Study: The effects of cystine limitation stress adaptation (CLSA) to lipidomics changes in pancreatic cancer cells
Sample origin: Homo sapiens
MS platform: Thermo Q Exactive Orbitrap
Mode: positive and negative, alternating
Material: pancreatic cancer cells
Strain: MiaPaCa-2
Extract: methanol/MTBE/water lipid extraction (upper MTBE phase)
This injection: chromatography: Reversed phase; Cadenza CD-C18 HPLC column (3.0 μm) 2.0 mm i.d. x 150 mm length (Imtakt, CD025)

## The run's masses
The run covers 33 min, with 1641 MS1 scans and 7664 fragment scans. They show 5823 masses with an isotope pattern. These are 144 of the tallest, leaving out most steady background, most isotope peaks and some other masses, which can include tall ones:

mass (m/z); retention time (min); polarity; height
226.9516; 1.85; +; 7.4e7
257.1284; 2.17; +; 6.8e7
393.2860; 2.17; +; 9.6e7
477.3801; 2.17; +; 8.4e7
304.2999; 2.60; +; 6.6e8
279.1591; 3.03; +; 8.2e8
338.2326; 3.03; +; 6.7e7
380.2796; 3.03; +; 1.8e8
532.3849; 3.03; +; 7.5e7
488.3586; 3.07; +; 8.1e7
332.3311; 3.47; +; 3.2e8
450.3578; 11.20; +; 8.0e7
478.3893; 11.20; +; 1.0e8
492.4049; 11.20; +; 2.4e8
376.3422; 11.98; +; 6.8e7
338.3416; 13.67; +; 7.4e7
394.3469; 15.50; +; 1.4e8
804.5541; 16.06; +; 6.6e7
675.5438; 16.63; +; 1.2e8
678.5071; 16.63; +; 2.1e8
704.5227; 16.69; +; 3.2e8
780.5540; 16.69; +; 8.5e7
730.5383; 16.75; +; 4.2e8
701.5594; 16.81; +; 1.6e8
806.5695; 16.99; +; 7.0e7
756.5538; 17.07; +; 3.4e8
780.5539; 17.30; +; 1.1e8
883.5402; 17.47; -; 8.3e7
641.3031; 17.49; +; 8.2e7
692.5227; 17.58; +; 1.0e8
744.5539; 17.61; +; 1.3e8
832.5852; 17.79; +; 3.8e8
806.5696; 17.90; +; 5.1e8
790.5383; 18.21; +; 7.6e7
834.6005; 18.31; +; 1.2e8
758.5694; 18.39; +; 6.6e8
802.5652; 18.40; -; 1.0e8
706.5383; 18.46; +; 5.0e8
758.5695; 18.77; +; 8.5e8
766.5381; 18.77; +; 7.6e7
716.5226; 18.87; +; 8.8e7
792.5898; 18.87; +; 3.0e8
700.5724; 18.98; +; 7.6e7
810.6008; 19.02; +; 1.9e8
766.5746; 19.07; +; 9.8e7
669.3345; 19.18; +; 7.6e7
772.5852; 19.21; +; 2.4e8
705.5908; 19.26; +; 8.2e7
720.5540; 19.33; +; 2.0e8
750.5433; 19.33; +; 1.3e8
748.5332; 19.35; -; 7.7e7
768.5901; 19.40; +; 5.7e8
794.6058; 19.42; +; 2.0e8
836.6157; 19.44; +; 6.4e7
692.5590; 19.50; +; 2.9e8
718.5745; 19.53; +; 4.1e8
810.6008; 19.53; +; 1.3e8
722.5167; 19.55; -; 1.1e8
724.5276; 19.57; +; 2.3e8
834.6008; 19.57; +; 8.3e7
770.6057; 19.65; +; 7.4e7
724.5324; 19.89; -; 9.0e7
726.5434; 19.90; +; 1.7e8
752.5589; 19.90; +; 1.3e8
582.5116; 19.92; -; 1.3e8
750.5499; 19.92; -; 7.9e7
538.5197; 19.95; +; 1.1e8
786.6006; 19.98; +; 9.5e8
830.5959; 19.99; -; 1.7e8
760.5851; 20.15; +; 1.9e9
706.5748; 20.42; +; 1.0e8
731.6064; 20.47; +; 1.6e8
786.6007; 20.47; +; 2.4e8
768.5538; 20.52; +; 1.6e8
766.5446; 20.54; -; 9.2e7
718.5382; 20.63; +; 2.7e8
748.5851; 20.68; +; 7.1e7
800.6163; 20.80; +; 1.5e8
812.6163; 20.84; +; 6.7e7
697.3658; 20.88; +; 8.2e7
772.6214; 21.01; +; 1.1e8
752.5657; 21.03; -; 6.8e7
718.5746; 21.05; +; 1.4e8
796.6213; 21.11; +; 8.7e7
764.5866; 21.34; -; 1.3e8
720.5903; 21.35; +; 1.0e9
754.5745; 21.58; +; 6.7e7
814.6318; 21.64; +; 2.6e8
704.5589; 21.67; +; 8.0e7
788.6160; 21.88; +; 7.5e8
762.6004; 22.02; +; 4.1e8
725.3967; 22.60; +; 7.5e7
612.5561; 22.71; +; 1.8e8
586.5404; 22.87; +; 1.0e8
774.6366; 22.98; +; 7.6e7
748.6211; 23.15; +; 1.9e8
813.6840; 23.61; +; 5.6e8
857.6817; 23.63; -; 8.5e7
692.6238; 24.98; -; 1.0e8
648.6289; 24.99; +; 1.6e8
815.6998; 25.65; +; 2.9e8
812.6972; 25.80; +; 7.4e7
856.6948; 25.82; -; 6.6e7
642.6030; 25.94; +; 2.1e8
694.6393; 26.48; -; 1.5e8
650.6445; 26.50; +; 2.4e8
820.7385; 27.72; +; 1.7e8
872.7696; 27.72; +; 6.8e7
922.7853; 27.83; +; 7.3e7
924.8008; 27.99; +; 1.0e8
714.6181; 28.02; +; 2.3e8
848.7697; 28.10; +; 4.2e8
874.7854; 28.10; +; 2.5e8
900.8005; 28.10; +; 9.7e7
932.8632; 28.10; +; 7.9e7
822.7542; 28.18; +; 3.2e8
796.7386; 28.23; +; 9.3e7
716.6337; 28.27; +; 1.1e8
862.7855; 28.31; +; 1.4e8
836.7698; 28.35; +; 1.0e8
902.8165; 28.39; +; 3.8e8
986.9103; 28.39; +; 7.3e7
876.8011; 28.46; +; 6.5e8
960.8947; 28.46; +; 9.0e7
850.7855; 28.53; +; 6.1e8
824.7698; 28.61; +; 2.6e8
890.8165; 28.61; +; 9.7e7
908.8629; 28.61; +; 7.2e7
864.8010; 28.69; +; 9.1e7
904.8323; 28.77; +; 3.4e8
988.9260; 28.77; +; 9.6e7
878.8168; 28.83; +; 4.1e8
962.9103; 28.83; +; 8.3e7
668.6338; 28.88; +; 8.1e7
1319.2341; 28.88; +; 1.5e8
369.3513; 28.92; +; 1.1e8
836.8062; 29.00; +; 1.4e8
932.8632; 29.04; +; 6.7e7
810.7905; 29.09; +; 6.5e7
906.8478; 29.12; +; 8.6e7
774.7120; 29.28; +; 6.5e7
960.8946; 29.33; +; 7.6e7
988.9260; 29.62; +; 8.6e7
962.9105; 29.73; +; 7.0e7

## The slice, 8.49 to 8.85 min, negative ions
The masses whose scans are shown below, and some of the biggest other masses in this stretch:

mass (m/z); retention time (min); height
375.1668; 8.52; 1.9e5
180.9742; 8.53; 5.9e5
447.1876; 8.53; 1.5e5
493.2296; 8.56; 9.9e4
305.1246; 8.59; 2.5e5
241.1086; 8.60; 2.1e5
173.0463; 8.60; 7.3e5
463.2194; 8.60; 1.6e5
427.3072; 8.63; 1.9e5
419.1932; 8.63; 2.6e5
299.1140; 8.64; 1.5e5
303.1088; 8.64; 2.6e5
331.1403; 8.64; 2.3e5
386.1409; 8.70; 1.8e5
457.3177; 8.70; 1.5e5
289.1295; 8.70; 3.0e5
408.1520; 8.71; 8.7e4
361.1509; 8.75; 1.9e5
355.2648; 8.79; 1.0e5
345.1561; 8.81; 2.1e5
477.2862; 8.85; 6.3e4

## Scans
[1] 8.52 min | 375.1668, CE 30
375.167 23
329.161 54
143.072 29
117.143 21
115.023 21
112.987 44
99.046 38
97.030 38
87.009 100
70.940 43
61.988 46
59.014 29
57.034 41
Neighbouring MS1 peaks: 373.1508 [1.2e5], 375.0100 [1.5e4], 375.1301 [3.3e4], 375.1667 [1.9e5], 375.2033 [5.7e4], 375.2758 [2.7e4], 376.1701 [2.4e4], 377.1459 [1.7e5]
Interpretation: Best ion formula, uncertain: C17H27O9-. This spectrum alone may not be enough to confirm it.
Fragment ions: 57.034 C3H5O-; 59.014 C2H3O2-; 87.009 C3H3O3-; 97.030 C5H5O2-; 143.072 C7H11O3-; 329.161 C16H25O7- loss of CH2O2; 375.167 precursor

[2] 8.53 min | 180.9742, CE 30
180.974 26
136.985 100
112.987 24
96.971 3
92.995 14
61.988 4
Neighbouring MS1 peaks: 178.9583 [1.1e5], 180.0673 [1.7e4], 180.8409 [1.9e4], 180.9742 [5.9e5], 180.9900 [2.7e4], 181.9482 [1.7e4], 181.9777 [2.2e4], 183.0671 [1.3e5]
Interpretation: Reads as inorganic or metal-containing ion.

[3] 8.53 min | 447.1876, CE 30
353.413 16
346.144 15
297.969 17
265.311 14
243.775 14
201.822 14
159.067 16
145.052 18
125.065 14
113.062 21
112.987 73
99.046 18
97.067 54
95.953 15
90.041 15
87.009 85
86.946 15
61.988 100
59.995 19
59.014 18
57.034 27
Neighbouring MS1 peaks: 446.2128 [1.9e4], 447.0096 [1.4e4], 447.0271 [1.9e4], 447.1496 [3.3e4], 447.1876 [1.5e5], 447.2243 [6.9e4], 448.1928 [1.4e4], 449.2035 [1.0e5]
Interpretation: Small ions: 87.009 C3H3O3-, 59.014 C2H3O2-, 57.034 C3H5O-.

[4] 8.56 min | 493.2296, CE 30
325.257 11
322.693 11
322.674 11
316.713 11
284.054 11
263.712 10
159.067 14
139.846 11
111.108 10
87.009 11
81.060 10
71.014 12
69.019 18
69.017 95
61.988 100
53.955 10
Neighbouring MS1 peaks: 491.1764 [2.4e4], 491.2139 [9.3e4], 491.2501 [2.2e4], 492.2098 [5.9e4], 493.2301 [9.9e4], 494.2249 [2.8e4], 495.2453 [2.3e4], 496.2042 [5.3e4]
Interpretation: Small ions: 87.009 C3H3O3-, 71.014 C3H3O2-.

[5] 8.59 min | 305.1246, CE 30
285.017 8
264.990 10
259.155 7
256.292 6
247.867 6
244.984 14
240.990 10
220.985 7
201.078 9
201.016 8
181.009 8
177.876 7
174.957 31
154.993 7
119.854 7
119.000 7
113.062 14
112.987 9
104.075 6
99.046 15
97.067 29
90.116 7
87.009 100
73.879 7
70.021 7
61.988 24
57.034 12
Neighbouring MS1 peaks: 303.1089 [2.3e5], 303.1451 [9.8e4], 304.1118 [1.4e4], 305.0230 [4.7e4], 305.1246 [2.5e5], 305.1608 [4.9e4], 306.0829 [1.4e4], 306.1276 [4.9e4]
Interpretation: Best ion formula, uncertain: C13H21O8-. Another ion of the same compound would help confirm this.
Fragment ions: 57.034 C3H5O-; 87.009 C3H3O3-; 99.046 C5H7O2-; 113.062 C6H9O2-; 201.078 C9H13O5-

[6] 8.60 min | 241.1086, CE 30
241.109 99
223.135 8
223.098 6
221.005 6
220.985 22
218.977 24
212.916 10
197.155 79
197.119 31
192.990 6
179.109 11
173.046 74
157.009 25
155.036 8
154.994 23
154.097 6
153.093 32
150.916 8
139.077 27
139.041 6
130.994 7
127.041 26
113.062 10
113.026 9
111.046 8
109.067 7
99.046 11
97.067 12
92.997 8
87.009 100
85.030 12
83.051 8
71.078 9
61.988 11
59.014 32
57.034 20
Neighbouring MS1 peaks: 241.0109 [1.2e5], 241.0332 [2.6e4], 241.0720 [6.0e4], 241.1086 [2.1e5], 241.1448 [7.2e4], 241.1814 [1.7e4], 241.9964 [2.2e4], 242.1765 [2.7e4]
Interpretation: Best ion formula, uncertain: C12H17O5-. Another ion of the same compound would help confirm this. The spectrum may be mixed.
Fragment ions: 57.034 C3H5O-; 59.014 C2H3O2-; 83.051 C5H7O-; 85.030 C4H5O2-; 87.009 C3H3O3-; 99.046 C5H7O2-; 109.067 C7H9O-; 127.041 C6H7O3-; 139.041 C7H7O3-; 139.077 C8H11O2-; 153.093 C9H13O2- loss of C3H4O3; 155.036 C7H7O4- loss of C5H10O; 173.046 C7H9O5- loss of C5H8; 179.109 C11H15O2- loss of CH2O3; 197.119 C11H17O3- loss of CO2; 223.098 C12H15O4- loss of H2O; 241.109 precursor

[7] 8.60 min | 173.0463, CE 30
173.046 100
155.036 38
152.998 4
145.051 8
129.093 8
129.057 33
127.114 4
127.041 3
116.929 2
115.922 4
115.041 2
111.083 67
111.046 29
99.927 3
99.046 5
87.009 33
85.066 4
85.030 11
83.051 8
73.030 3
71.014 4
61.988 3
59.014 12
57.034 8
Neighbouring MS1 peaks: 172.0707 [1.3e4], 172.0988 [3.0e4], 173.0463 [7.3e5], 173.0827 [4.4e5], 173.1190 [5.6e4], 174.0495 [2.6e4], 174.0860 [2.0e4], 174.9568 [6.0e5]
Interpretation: Ion formula C7H9O5-; adduct and structure open.
Fragment ions: 57.034 C3H5O-; 59.014 C2H3O2-; 71.014 C3H3O2-; 73.030 C3H5O2-; 83.051 C5H7O- loss of C2H2O4; 85.030 C4H5O2- loss of C3H4O3; 85.066 C5H9O- loss of C2O4; 87.009 C3H3O3- loss of C4H6O2; 99.046 C5H7O2- loss of C2H2O3; 111.046 C6H7O2- loss of CH2O3; 127.041 C6H7O3- loss of CH2O2; 129.057 C6H9O3- loss of CO2; 145.051 C6H9O4- loss of CO; 155.036 C7H7O4- loss of H2O; 173.046 precursor

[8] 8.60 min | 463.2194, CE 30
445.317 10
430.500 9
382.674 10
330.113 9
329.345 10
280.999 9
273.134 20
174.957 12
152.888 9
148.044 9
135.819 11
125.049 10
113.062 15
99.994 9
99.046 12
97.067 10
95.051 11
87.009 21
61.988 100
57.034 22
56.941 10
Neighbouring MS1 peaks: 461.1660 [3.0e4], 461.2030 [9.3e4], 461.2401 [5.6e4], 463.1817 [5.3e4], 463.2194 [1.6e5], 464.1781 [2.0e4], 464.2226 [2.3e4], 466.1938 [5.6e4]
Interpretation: Small ions: 97.067 C6H9O-, 95.051 C6H7O-, 87.009 C3H3O3-, 57.034 C3H5O-.

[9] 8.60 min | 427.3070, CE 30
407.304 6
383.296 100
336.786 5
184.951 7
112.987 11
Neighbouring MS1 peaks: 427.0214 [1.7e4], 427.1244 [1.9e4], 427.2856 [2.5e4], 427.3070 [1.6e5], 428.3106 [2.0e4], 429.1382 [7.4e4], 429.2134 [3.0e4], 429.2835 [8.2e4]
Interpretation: Best ion formula, uncertain: C24H43O6-. Much of the strong signal is not assigned to this ion.

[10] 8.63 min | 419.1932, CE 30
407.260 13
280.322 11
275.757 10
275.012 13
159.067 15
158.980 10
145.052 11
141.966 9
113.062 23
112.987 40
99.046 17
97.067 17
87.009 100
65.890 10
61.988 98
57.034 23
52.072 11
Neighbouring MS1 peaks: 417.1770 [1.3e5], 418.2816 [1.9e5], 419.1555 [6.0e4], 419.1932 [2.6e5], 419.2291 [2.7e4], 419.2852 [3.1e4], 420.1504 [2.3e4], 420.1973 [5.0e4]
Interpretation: Probably not a sample metabolite as such: magnesium adduct ion, MgC18H34NO6Cl-.

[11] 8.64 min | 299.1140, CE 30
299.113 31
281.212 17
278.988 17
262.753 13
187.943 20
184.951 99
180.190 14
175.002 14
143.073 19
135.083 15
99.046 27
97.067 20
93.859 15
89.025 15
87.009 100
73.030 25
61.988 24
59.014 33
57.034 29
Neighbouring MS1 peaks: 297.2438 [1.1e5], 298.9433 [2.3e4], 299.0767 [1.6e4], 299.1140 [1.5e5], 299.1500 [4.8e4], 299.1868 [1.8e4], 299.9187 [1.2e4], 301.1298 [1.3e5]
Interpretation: Ion formula C14H19O7-; adduct and structure open.

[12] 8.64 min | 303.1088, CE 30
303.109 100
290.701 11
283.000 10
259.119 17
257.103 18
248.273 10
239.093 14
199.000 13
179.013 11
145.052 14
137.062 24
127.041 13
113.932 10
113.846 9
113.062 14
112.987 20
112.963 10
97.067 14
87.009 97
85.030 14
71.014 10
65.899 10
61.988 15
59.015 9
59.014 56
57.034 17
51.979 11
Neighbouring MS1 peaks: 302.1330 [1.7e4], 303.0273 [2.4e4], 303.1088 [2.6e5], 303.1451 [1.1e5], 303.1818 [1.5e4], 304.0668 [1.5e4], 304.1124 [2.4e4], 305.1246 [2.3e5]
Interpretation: Best ion formula, uncertain: C13H19O8-.
Fragment ions: 57.034 C3H5O-; 59.014 C2H3O2-; 71.014 C3H3O2-; 85.030 C4H5O2-; 87.009 C3H3O3-; 97.067 C6H9O-; 113.062 C6H9O2-; 127.041 C6H7O3-; 137.062 C8H9O2-; 145.052 C6H9O4-; 239.093 C12H15O5- loss of CH2O2 + H2O; 257.103 C12H17O6- loss of CH2O2; 259.119 C12H19O6- loss of CO2; 303.109 precursor

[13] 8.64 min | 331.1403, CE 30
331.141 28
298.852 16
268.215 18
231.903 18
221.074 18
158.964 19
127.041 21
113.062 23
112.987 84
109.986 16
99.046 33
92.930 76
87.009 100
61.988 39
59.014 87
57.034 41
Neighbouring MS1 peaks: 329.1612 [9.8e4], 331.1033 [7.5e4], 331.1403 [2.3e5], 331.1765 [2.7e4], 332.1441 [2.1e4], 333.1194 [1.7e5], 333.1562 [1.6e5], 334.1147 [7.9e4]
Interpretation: Small ions: 127.041 C6H7O3-, 113.062 C6H9O2-, 87.009 C3H3O3-, 59.014 C2H3O2-, 57.034 C3H5O-.

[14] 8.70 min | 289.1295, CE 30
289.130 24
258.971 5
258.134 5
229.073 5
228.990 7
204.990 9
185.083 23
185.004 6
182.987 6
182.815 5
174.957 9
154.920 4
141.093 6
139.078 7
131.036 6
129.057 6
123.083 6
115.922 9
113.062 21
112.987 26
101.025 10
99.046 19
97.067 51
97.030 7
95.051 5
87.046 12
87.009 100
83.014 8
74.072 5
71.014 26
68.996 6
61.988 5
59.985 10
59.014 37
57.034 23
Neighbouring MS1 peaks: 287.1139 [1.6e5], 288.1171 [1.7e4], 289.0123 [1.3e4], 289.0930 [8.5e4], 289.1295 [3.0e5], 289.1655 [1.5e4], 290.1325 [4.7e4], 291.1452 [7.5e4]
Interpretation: Best ion formula, uncertain: C13H21O7-.
Fragment ions: 57.034 C3H5O-; 59.014 C2H3O2-; 71.014 C3H3O2-; 83.014 C4H3O2-; 87.009 C3H3O3-; 87.046 C4H7O2-; 95.051 C6H7O-; 97.030 C5H5O2-; 97.067 C6H9O-; 99.046 C5H7O2-; 101.025 C4H5O3-; 113.062 C6H9O2-; 123.083 C8H11O-; 129.057 C6H9O3-; 141.093 C8H13O2-; 185.083 C9H13O4-; 229.073 C10H13O6- loss of C3H8O; 289.130 precursor

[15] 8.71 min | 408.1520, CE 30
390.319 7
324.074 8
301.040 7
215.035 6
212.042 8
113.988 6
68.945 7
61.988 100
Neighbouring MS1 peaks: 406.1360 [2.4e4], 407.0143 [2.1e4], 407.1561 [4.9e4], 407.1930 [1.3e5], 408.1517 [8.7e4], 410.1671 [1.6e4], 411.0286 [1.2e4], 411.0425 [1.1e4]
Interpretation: Candidate ion formulas, none certain: C16H26NO11-, score 0.61. If C16H26NO11-: fragments: 324.074 C14H14NO8-, 215.035 C12H7O4-, 212.042 C5H10NO8-.

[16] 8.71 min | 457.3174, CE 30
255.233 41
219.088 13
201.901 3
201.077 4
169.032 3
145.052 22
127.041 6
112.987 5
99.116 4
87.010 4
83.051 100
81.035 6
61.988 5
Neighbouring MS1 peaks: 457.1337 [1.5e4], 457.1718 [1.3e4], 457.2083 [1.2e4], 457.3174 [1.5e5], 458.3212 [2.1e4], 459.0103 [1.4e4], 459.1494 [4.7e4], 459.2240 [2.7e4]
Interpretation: Best ion formula, uncertain: C25H45O7-.
Fragment ions: 81.035 C5H5O-; 83.051 C5H7O-; 127.041 C6H7O3-; 145.052 C6H9O4-; 219.088 C9H15O6-; 255.233 C16H31O2-

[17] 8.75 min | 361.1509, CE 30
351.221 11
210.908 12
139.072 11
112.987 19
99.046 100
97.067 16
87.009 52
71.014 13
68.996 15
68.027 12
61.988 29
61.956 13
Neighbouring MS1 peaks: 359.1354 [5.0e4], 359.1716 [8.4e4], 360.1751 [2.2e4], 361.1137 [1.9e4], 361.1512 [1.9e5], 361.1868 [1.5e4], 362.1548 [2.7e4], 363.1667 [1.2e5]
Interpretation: Small ions: 87.009 C3H3O3-, 71.014 C3H3O2-.

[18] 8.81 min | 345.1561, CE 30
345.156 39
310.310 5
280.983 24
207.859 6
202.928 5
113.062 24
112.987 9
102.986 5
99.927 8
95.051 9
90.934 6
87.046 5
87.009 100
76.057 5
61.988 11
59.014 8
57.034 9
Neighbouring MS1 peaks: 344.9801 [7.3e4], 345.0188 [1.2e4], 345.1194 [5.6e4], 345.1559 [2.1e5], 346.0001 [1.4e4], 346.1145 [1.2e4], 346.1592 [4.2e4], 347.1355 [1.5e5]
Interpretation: Best ion formula, uncertain: C16H25O8-. This spectrum alone may not be enough to confirm it.
Fragment ions: 57.034 C3H5O-; 59.014 C2H3O2-; 87.009 C3H3O3-; 87.046 C4H7O2-; 95.051 C6H7O-; 113.062 C6H9O2-; 345.156 precursor

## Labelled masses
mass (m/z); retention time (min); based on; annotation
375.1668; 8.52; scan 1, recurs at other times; tentatively C17H27O9- (perhaps background, or a peak's tail)
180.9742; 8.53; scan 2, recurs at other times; probably an inorganic or metal-containing ion (perhaps background, or a peak's tail)
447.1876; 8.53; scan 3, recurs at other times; not assigned (perhaps background, or a peak's tail)
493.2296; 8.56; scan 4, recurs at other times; not assigned (perhaps background, or a peak's tail)
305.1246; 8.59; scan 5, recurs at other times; tentatively C13H21O8- (perhaps background, or a peak's tail)
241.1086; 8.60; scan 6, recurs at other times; tentatively C12H17O5- (the spectrum may be mixed) (perhaps background, or a peak's tail)
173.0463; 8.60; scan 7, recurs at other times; C7H9O5- (perhaps background, or a peak's tail)
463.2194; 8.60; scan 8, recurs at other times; not assigned (perhaps background, or a peak's tail)
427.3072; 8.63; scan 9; tentatively C24H43O6- (the spectrum may be mixed)
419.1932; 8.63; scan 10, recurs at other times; probably a magnesium adduct ion (perhaps background, or a peak's tail)
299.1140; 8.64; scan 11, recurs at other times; probably C14H19O7- (perhaps background, or a peak's tail)
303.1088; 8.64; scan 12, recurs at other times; tentatively C13H19O8- (perhaps background, or a peak's tail)
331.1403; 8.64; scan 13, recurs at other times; not assigned (perhaps background, or a peak's tail)
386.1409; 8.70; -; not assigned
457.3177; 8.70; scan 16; tentatively C25H45O7-
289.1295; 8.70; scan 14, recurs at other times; tentatively C13H21O7- (perhaps background, or a peak's tail)
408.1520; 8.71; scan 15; not assigned
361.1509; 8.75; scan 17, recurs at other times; not assigned (perhaps background, or a peak's tail)
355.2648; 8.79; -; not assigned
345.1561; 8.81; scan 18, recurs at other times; tentatively C16H25O8- (perhaps background, or a peak's tail)
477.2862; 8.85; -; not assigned